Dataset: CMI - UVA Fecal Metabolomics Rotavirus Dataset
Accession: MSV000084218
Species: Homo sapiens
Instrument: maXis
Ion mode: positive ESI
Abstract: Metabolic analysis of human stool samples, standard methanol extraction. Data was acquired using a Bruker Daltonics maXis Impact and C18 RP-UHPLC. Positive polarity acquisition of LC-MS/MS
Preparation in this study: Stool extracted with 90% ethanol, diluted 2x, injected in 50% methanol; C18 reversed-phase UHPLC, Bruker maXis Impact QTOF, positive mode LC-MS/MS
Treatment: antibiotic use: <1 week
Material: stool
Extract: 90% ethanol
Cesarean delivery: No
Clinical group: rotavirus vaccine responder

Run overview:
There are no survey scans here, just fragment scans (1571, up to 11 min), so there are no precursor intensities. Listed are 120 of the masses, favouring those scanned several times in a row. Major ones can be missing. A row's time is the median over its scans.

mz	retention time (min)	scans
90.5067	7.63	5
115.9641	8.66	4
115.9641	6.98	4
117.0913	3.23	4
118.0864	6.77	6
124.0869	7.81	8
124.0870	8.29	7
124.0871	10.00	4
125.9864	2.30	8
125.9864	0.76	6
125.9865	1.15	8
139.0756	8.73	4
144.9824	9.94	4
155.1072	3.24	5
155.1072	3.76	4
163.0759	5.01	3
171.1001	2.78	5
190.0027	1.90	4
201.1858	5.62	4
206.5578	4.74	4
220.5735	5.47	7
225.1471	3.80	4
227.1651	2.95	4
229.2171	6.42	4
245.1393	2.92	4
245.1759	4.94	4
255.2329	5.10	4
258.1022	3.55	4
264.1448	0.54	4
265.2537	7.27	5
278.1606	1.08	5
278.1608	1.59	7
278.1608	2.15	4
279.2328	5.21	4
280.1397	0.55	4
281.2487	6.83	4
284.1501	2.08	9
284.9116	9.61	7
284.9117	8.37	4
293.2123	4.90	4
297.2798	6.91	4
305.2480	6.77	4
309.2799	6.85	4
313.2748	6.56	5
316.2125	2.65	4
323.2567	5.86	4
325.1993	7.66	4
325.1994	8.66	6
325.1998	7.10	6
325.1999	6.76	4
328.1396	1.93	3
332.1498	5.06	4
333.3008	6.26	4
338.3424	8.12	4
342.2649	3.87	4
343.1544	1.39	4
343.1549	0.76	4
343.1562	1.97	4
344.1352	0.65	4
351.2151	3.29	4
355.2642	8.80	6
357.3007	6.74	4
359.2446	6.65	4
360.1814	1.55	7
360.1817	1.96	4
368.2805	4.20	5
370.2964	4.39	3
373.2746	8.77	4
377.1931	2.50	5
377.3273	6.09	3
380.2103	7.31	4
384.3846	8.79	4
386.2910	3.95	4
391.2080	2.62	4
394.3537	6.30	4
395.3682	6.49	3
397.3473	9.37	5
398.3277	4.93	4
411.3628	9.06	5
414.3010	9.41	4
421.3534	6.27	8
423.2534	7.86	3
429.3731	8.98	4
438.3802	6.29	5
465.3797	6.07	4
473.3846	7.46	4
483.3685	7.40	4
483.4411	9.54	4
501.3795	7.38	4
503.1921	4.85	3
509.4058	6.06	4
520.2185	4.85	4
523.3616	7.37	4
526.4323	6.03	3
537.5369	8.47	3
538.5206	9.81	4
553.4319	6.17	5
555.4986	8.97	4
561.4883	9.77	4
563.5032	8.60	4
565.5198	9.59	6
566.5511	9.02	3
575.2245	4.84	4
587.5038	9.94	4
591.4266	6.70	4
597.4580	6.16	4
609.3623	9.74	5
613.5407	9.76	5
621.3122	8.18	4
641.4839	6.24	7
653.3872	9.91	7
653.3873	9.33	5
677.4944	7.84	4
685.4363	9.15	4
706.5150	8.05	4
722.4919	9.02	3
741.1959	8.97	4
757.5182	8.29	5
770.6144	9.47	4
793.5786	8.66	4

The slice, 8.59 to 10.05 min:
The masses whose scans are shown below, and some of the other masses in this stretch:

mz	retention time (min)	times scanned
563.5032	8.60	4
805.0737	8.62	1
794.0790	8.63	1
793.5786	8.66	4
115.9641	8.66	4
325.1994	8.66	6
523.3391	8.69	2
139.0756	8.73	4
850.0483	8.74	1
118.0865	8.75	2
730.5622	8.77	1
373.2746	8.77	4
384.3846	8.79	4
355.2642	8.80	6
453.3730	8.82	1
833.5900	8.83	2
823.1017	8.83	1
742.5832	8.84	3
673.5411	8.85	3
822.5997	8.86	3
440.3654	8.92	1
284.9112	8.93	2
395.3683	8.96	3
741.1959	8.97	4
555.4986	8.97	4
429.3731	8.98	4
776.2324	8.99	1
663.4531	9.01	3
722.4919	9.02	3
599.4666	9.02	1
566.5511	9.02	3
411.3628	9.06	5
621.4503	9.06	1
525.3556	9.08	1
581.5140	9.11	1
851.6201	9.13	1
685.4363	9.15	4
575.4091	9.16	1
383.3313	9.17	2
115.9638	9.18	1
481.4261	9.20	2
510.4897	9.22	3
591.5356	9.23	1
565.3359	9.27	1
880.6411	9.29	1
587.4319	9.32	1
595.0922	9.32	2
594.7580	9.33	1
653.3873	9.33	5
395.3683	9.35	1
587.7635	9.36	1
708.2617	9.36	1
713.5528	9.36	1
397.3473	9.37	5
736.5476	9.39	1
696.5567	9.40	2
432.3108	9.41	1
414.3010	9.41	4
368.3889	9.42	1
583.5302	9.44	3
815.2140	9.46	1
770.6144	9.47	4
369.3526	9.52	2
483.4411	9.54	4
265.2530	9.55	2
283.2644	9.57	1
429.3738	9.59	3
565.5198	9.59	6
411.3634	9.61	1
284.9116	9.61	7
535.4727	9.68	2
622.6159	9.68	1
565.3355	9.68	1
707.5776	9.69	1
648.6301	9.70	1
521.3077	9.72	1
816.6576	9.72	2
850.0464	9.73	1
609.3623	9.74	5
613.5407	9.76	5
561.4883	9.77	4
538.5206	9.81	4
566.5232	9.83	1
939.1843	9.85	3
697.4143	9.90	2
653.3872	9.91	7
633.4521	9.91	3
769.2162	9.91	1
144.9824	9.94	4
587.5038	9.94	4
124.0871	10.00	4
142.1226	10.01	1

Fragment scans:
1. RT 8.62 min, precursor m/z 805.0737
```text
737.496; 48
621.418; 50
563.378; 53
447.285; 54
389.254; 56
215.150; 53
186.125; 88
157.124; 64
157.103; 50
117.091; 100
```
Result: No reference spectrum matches. Formula: undetermined.

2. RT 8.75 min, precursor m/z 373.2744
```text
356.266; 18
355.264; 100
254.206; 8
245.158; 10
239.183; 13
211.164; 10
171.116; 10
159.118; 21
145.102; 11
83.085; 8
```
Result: The ion is C24H37O3+. Confidence 1.00.
Peak formulas, by exact mass:
- 83.085 = C6H11+
- 145.102 = C11H13+
- 159.118 = C12H15+
- 355.264 = C24H35O2+ (H2O lost)

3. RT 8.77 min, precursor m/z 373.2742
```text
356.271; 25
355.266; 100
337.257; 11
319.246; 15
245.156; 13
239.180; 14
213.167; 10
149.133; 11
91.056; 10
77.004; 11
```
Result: The ion is C24H37O3+. May be an in-source fragment.

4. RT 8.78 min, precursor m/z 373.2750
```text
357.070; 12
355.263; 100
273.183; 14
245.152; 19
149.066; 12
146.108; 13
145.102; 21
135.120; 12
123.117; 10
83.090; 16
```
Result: The ion is C24H37O3+. May be an in-source fragment. Confidence 1.00.
Peak formulas, by exact mass:
- 123.117 = C9H15+
- 145.102 = C11H13+
- 355.263 = C24H35O2+ (H2O lost)

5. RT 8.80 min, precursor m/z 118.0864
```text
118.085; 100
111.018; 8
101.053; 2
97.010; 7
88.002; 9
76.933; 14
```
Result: The ion is C5H12NO2+.

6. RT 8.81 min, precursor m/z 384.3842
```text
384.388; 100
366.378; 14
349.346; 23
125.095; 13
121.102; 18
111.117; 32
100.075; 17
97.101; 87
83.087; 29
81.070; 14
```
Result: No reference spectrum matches. Formula: undetermined. Losses from the precursor: H2O + NH3 to 349.346. Small ions: 121.102 C9H13+, 111.117 C8H15+, 97.101 C7H13+, 81.070 C6H9+.

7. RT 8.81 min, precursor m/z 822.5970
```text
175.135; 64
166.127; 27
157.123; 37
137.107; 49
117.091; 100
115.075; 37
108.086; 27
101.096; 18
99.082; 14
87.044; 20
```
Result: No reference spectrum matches. Formula: undetermined. Small ions: 157.123 C9H17O2+, 117.091 C6H13O2+, 87.044 C4H7O2+.

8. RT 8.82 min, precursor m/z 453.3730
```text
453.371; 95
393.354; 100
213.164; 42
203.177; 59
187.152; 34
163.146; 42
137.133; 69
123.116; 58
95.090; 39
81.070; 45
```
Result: The ion is C31H49O2+.

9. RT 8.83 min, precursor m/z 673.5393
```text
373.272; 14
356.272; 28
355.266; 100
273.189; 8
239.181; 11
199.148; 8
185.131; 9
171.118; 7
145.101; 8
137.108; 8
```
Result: Likely CCCCCCCCC=CCCCCCCCC(=O)OC1CCC2(C)C(C1)CC(O)C1C2CC(O)C2(C)C(C(C)CCC(=O)O)CCC12 or a close isomer (C42H72O6, [M+H]+). Confidence 0.87.
Possible structures for C42H72O6 [M+H]+ (probability):
- CCCCCCCCC=CCCCCCCCC(=O)OC1CCC2(C)C(C1)CC(O)C1C2CC(O)C2(C)C(C(C)CCC(=O)O)CCC12: 11%
- not listed: 89%
Peak formulas, by exact mass:
- 145.101 = C11H13+
- 199.148 = C15H19+
- 239.181 = C18H23+
- 355.266 = C24H35O2+
- 356.272 = C24H36O2+•

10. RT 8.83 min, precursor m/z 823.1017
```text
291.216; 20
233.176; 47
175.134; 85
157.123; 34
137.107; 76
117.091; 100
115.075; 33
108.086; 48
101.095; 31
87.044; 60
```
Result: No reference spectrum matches. Formula: undetermined. Small ions: 157.123 C9H17O2+, 137.107 C8H13N2+, 87.044 C4H7O2+.

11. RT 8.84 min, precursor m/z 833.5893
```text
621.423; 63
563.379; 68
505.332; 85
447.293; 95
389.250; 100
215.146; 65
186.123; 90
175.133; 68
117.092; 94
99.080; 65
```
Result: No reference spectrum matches. Formula: undetermined. Small ions: 117.092 C6H13O2+.

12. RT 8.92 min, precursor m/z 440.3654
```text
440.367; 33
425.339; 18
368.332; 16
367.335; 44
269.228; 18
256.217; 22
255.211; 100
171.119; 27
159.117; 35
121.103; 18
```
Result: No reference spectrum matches. Candidate ion formulas, none certain: C28H46N3O+, score 0.14. Small ions: 159.117 C12H15+.

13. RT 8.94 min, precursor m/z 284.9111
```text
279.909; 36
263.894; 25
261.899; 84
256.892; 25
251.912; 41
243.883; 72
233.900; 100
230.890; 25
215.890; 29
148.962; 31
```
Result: Reads as inorganic or metal-containing ion. Confidence 0.65.

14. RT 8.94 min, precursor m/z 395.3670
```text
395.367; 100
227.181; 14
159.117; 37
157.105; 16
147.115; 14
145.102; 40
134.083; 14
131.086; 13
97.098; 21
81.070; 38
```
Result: Tentative composition C29H47+. This scan alone may not settle the call.

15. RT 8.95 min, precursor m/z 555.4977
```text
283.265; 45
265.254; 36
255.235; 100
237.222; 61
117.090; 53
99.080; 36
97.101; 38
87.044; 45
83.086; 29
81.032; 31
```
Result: Tentative composition C34H67O5+. This scan alone may not settle the call. Much of the strong signal is not assigned to this ion.

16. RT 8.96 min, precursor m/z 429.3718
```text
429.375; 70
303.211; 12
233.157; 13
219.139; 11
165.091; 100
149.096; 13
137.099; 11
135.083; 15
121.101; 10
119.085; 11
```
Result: The ion is C29H49O2+. This scan alone may not settle the call. Confidence 0.95.
Peak formulas, by exact mass:
- 119.085 = C9H11+
- 121.101 = C9H13+
- 149.096 = C10H13O+
- 165.091 = C10H13O2+
- 219.139 = C14H19O2+
- 429.375 = precursor

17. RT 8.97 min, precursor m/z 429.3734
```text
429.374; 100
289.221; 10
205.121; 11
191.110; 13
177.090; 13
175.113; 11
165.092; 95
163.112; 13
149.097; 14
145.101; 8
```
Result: The ion is C29H49O2+. Confidence 0.97.
Peak formulas, by exact mass:
- 145.101 = C11H13+
- 163.112 = C11H15O+
- 165.092 = C10H13O2+
- 175.113 = C12H15O+
- 177.090 = C11H13O2+
- 429.374 = precursor

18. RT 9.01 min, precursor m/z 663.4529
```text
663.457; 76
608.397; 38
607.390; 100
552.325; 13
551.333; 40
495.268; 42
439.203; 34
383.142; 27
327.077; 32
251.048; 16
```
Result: Tentatively Tris(2,4-di-tert-butylphenyl)phosphate, CC(C)(C)c1ccc(OP(=O)(Oc2ccc(C(C)(C)C)cc2C(C)(C)C)Oc2ccc(C(C)(C)C)cc2C(C)(C)C)c(C(C)(C)C)c1 or a related isomer (C42H63O4P, [M+H]+). Confidence 0.58.
Possible structures for C42H63O4P [M+H]+ (probability):
- Tris(2,4-di-tert-butylphenyl)phosphate, CC(C)(C)c1ccc(OP(=O)(Oc2ccc(C(C)(C)C)cc2C(C)(C)C)Oc2ccc(C(C)(C)C)cc2C(C)(C)C)c(C(C)(C)C)c1: 32%
- not listed: 68%
Peak formulas, by exact mass:
- 251.048 = C12H12O4P+
- 327.077 = C18H16O4P+
- 383.142 = C22H24O4P+
- 439.203 = C26H32O4P+
- 495.268 = C30H40O4P+
- 607.390 = C38H56O4P+ (C4H8 lost)
- 608.397 = C38H57O4P+•
- 663.457 = precursor

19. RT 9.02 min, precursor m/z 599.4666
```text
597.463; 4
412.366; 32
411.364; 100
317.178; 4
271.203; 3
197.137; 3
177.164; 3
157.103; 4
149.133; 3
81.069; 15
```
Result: Likely formula C38H62O5 ([M+H]+, ion C38H63O5+). This scan alone may not settle the call. Confidence 0.72.
Possible structures for C38H62O5 [M+H]+ (probability):
- CCC(CCC(C)C1CCC2C3C(=O)C=C4CC(OC(=O)CCCCCCCC(=O)O)CCC4(C)C3CCC12C)C(C)C (in silico): 10%
- CCCCCCCCCCCCC=CC12C(=O)OC3(C)OC4(C)OC(=O)C(=CC1CCCCCCCCCCCC)C4C32: 5%
- not listed: 85%
Peak formulas, by exact mass:
- 411.364 = C29H47O+

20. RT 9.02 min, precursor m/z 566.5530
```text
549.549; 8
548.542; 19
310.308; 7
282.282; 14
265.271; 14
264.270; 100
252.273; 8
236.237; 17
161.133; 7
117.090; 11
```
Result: [M+H]+ of Cer 18:1;O2/18:0, C36H71NO3 (rule-based lipid annotation). Double-bond positions are not determined.
Peak formulas, by exact mass:
- 117.090 = C6H13O2+
- 161.133 = C12H17+
- 236.237 = C16H30N+
- 264.270 = C18H34N+
- 548.542 = C36H70NO2+ (H2O lost)

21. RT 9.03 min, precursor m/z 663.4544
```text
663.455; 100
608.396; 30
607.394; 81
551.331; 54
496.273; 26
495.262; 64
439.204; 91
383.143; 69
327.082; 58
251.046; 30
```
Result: Formula C42H63O4P, ion [M+H]+. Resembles Tris(2,4-di-tert-butylphenyl)phosphate (CC(C)(C)c1ccc(OP(=O)(Oc2ccc(C(C)(C)C)cc2C(C)(C)C)Oc2ccc(C(C)(C)C)cc2C(C)(C)C)c(C(C)(C)C)c1) but not peak for peak; possibly an isomer.
Peak formulas, by exact mass:
- 383.143 = C22H24O4P+
- 439.204 = C26H32O4P+
- 496.273 = C30H41O4P+•
- 551.331 = C34H48O4P+
- 607.394 = C38H56O4P+ (C4H8 lost)
- 663.455 = precursor

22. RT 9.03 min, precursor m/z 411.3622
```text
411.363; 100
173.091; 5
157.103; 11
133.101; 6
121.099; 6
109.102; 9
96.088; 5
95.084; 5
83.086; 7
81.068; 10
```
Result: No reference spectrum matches. Formula: undetermined. Small ions: 133.101 C10H13+, 109.102 C8H13+, 83.086 C6H11+.

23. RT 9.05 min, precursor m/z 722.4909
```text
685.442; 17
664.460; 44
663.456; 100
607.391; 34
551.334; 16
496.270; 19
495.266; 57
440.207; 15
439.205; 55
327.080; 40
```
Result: Tentative composition C44H69NO5P+. Confidence 0.58.
Peak formulas, by exact mass:
- 439.205 = C26H32O4P+
- 495.266 = C30H40O4P+
- 607.391 = C38H56O4P+
- 663.456 = C42H64O4P+ (C2H5NO lost)

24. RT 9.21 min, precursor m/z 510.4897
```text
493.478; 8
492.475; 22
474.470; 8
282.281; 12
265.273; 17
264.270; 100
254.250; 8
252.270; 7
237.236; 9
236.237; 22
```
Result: ceramide; Cer 18:1;O2/14:0; C32H63NO3; [M+H]+.
Peak formulas, by exact mass:
- 236.237 = C16H30N+
- 252.270 = C17H34N+
- 264.270 = C18H34N+
- 282.281 = C18H36NO+
- 474.470 = C32H60NO+ (2 H2O lost)

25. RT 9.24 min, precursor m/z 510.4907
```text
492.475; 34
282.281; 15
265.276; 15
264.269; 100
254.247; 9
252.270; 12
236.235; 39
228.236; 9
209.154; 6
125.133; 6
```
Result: The fragments point to ceramide: Cer 18:1;O2/14:0, C32H63NO3, [M+H]+.
Peak formulas, by exact mass:
- 125.133 = C9H17+
- 209.154 = C13H21O2+
- 252.270 = C17H34N+
- 254.247 = C16H32NO+
- 264.269 = C18H34N+

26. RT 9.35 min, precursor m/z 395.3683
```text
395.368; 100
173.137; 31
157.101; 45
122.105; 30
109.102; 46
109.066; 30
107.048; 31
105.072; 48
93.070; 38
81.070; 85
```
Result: Tentative composition C29H47+. Much of the strong signal is not assigned to this ion.

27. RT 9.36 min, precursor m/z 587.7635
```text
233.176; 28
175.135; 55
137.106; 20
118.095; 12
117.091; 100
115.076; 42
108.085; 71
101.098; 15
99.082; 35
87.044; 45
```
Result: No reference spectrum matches. Formula: undetermined. Small ions: 117.091 C6H13O2+, 87.044 C4H7O2+.

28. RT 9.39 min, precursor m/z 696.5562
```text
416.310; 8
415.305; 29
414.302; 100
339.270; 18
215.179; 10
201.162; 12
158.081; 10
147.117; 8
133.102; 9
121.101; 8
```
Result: Tentative composition C44H74NO5+. Confidence 0.81.
Peak formulas, by exact mass:
- 121.101 = C9H13+
- 133.102 = C10H13+
- 147.117 = C11H15+
- 158.081 = C7H12NO3+
- 215.179 = C16H23+
- 339.270 = C24H35O+
- 414.302 = C26H40NO3+

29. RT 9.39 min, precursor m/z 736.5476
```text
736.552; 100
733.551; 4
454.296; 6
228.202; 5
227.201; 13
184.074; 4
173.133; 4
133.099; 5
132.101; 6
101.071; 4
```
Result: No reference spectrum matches. Formula: undetermined. Small ions: 173.133 C13H17+, 101.071 C4H9N2O+.

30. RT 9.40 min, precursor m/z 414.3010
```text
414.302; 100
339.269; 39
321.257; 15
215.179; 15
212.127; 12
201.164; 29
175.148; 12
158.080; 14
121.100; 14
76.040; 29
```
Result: The ion is C26H40NO3+. Confidence 1.00.
Peak formulas, by exact mass:
- 76.040 = C2H6NO2+
- 175.148 = C13H19+
- 201.164 = C15H21+
- 215.179 = C16H23+
- 321.257 = C24H33+ (C2H7NO3 lost)
- 339.269 = C24H35O+ (C2H5NO2 lost)
- 414.302 = precursor

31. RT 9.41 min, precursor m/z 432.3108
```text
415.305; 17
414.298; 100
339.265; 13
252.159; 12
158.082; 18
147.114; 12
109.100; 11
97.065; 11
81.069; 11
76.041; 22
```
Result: The ion is C26H42NO4+.

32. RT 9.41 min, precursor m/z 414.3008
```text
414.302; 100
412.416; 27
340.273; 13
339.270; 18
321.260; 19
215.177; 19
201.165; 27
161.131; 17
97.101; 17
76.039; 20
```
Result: Tentative composition C26H40NO3+. This scan alone may not settle the call.

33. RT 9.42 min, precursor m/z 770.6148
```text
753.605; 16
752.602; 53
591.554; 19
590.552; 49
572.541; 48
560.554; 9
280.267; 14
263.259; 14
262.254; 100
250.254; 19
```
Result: [M+H]+ of HexCer 38:2;O3, C44H83NO9. Confidence 0.95.
Peak formulas, by exact mass:
- 250.254 = C17H32N+
- 262.254 = C18H32N+
- 572.541 = C38H70NO2+
- 590.552 = C38H72NO3+
- 752.602 = C44H82NO8+ (H2O lost)

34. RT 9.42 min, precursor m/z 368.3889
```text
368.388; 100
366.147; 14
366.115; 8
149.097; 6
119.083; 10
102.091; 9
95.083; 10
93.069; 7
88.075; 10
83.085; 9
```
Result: Tentative composition C24H50NO+. The call may need more than this one scan.

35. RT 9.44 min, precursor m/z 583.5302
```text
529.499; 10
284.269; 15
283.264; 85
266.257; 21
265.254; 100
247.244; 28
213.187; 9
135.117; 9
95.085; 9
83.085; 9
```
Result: The ion is C36H71O5+. Confidence 0.99.
Peak formulas, by exact mass:
- 83.085 = C6H11+
- 95.085 = C7H11+
- 135.117 = C10H15+
- 247.244 = C18H31+
- 265.254 = C18H33O+
- 283.264 = C18H35O2+
- 529.499 = C36H65O2+ (3 H2O lost)

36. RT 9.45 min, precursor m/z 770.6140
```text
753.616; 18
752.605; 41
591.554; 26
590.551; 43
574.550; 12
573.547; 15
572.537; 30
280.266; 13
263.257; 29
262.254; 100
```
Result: Likely formula C44H83NO9 ([M+H]+, ion C44H84NO9+). Confidence 0.95.
Peak formulas, by exact mass:
- 262.254 = C18H32N+
- 573.547 = C35H73O5+
- 574.550 = C42H70+•
- 590.551 = C38H72NO3+
- 591.554 = C42H71O+
- 752.605 = C44H82NO8+ (H2O lost)
- 753.616 = C44H83NO8+•

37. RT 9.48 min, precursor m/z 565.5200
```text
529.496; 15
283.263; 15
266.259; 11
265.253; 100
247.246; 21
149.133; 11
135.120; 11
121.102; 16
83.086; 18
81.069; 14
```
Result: The ion is C36H69O4+. Confidence 0.97. Class: Fatty Acyls.
Peak formulas, by exact mass:
- 81.069 = C6H9+
- 83.086 = C6H11+
- 121.102 = C9H13+
- 149.133 = C11H17+
- 265.253 = C18H33O+
- 283.263 = C18H35O2+
- 529.496 = C36H65O2+ (2 H2O lost)

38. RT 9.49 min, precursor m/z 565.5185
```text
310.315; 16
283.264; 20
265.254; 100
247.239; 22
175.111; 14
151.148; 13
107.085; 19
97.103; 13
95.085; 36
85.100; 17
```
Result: Tentative composition C36H69O4+. Confidence 0.59.
Peak formulas, by exact mass:
- 95.085 = C7H11+
- 107.085 = C8H11+
- 151.148 = C11H19+
- 265.254 = C18H33O+
- 283.264 = C18H35O2+

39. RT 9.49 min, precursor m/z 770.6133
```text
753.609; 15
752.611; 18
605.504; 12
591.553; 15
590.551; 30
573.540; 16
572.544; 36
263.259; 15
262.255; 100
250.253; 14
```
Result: Tentative composition C44H84NO9+. Confidence 0.84.
Peak formulas, by exact mass:
- 250.253 = C17H32N+
- 572.544 = C38H70NO2+
- 573.540 = C42H69+
- 590.551 = C38H72NO3+
- 591.553 = C42H71O+
- 605.504 = C37H67NO5+•
- 753.609 = C44H83NO8+•

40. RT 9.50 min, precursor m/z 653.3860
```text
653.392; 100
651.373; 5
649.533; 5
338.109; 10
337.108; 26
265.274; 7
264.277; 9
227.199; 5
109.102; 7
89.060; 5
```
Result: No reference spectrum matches. Formula: undetermined. Small ions: 109.102 C8H13+, 89.060 C4H9O2+. Often a marker: 89.060 (polyethylene glycol unit); isomers are possible.

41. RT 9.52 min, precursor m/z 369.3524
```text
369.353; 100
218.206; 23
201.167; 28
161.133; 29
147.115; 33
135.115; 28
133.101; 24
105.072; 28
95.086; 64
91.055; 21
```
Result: Tentative composition C27H45+. Much of the strong signal is not assigned to this ion.

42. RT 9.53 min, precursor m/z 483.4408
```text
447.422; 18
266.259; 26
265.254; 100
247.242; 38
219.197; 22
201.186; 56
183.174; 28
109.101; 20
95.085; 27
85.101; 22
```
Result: Tentatively 12-dodecanoyloxyoctadecanoic acid, CCCCCCCCCCCC(=O)OC(CCCCCC)CCCCCCCCCCC(=O)O or a related isomer (C30H58O4, [M+H]+). Confidence 0.52.
Possible structures for C30H58O4 [M+H]+ (probability):
- FAHFA 30:0, CCCCCCCCCCCC(=O)OC(CCCCCCCCC)CCCCCCCC(=O)O: 10%
- 12-dodecanoyloxyoctadecanoic acid, CCCCCCCCCCCC(=O)OC(CCCCCC)CCCCCCCCCCC(=O)O: 10%
- 10-dodecanoyloxyoctadecanoic acid, CCCCCCCCCCCC(=O)OC(CCCCCCCC)CCCCCCCCC(=O)O: 4%
- not listed: 76%
Peak formulas, by exact mass:
- 85.101 = C6H13+
- 95.085 = C7H11+
- 109.101 = C8H13+
- 183.174 = C12H23O+
- 201.186 = C12H25O2+
- 219.197 = C12H27O3+
- 247.242 = C18H31+
- 265.254 = C18H33O+
- 447.422 = C30H55O2+ (2 H2O lost)

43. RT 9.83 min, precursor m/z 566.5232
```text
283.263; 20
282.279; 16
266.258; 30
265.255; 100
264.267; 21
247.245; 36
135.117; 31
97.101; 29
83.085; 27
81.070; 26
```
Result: The ion is C36H69O4+. What was isolated is the M+1 isotope of that ion.

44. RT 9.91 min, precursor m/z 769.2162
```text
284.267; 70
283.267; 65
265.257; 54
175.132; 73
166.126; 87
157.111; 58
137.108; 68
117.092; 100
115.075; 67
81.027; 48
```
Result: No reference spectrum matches. Formula: undetermined. Small ions: 137.108 C8H13N2+, 117.092 C6H13O2+.

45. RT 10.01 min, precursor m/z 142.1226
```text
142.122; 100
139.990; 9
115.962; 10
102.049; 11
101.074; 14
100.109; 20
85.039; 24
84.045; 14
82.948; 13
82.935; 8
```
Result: Tentative composition C8H16NO+. This scan alone may not settle the call.

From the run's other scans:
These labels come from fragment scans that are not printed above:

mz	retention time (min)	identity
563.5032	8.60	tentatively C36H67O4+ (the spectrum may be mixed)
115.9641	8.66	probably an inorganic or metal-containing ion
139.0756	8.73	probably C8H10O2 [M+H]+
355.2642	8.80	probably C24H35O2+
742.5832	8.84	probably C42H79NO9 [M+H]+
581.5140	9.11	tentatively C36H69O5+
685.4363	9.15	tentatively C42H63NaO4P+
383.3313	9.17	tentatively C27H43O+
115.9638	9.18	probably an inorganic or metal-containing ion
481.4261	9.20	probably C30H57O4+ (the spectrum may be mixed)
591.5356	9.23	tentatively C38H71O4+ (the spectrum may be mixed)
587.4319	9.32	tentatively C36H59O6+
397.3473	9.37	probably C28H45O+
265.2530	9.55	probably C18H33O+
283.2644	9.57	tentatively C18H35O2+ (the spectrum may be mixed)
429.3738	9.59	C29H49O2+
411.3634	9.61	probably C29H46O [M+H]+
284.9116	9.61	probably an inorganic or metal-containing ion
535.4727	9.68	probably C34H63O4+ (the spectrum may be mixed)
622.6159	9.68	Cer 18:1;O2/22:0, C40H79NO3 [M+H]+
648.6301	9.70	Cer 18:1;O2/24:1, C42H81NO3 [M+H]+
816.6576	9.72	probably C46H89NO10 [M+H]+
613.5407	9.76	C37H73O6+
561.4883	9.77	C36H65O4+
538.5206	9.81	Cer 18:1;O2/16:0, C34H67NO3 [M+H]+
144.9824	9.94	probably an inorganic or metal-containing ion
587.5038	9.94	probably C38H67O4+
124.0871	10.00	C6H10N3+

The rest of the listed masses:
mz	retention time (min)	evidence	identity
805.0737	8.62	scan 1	not assigned
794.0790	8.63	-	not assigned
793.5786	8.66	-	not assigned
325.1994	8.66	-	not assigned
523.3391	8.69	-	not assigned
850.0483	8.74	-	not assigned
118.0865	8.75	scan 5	probably C5H12NO2+
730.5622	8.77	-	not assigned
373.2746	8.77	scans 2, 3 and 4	C24H37O3+
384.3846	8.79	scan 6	not assigned
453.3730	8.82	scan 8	probably C31H49O2+
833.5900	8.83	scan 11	not assigned
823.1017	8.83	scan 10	not assigned
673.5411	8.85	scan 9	likely CCCCCCCCC=CCCCCCCCC(=O)OC1CCC2(C)C(C1)CC(O)C1C2CC(O)C2(C)C(C(C)CCC(=O)O)CCC12 or an isomer, C42H72O6 [M+H]+
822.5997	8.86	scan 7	not assigned
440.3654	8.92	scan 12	not assigned
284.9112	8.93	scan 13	probably an inorganic or metal-containing ion
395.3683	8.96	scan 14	tentatively C29H47+
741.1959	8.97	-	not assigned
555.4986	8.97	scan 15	tentatively C34H67O5+ (the spectrum may be mixed)
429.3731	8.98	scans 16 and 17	probably C29H49O2+
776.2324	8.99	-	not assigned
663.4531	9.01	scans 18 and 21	tentatively Tris(2,4-di-tert-butylphenyl)phosphate or an isomer, C42H63O4P [M+H]+, usually a lab contaminant
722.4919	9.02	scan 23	tentatively C44H69NO5P+
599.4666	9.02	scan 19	probably C38H62O5 [M+H]+
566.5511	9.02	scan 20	Cer 18:1;O2/18:0, C36H71NO3 [M+H]+
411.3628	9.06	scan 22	not assigned
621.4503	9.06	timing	probably [M+Na]+ of the molecule that gives 599.4666 (C38H62O5)
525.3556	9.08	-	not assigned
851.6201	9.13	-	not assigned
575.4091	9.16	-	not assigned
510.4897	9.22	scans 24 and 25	Cer 18:1;O2/14:0, C32H63NO3 [M+H]+
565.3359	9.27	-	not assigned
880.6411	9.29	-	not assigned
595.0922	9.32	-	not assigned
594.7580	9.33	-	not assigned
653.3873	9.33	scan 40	not assigned
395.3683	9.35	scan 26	tentatively C29H47+ (the spectrum may be mixed)
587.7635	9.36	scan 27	not assigned
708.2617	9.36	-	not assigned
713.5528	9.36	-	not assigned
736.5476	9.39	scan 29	not assigned
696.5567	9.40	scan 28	tentatively C44H74NO5+
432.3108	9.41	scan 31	probably C26H42NO4+
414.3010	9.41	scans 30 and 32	C26H40NO3+
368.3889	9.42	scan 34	tentatively C24H50NO+
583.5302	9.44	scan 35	C36H71O5+
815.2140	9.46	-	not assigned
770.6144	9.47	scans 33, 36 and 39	HexCer 38:2;O3, C44H83NO9 [M+H]+
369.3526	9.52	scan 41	tentatively C27H45+ (the spectrum may be mixed)
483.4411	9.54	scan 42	tentatively 12-dodecanoyloxyoctadecanoic acid or an isomer, C30H58O4 [M+H]+
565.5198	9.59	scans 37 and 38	C36H69O4+
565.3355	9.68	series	probably a PEG-type polymer or detergent, in a series with steps of C2H4O
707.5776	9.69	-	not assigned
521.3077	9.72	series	probably a PEG-type polymer or detergent, in a series with steps of C2H4O
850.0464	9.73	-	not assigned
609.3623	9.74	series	probably a PEG-type polymer or detergent, in a series with steps of C2H4O
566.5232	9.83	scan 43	perhaps an isotope peak of C36H69O4+
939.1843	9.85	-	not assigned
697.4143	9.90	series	probably a PEG-type polymer or detergent, in a series with steps of C2H4O
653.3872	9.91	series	probably a PEG-type polymer or detergent, in a series with steps of C2H4O
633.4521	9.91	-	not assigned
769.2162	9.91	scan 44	not assigned
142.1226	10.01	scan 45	tentatively C8H16NO+

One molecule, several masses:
- At 9.02 min, 2 masses probably come from one molecule, C38H62O5: 599.4666 [M+H]+ and 621.4503 [M+Na]+.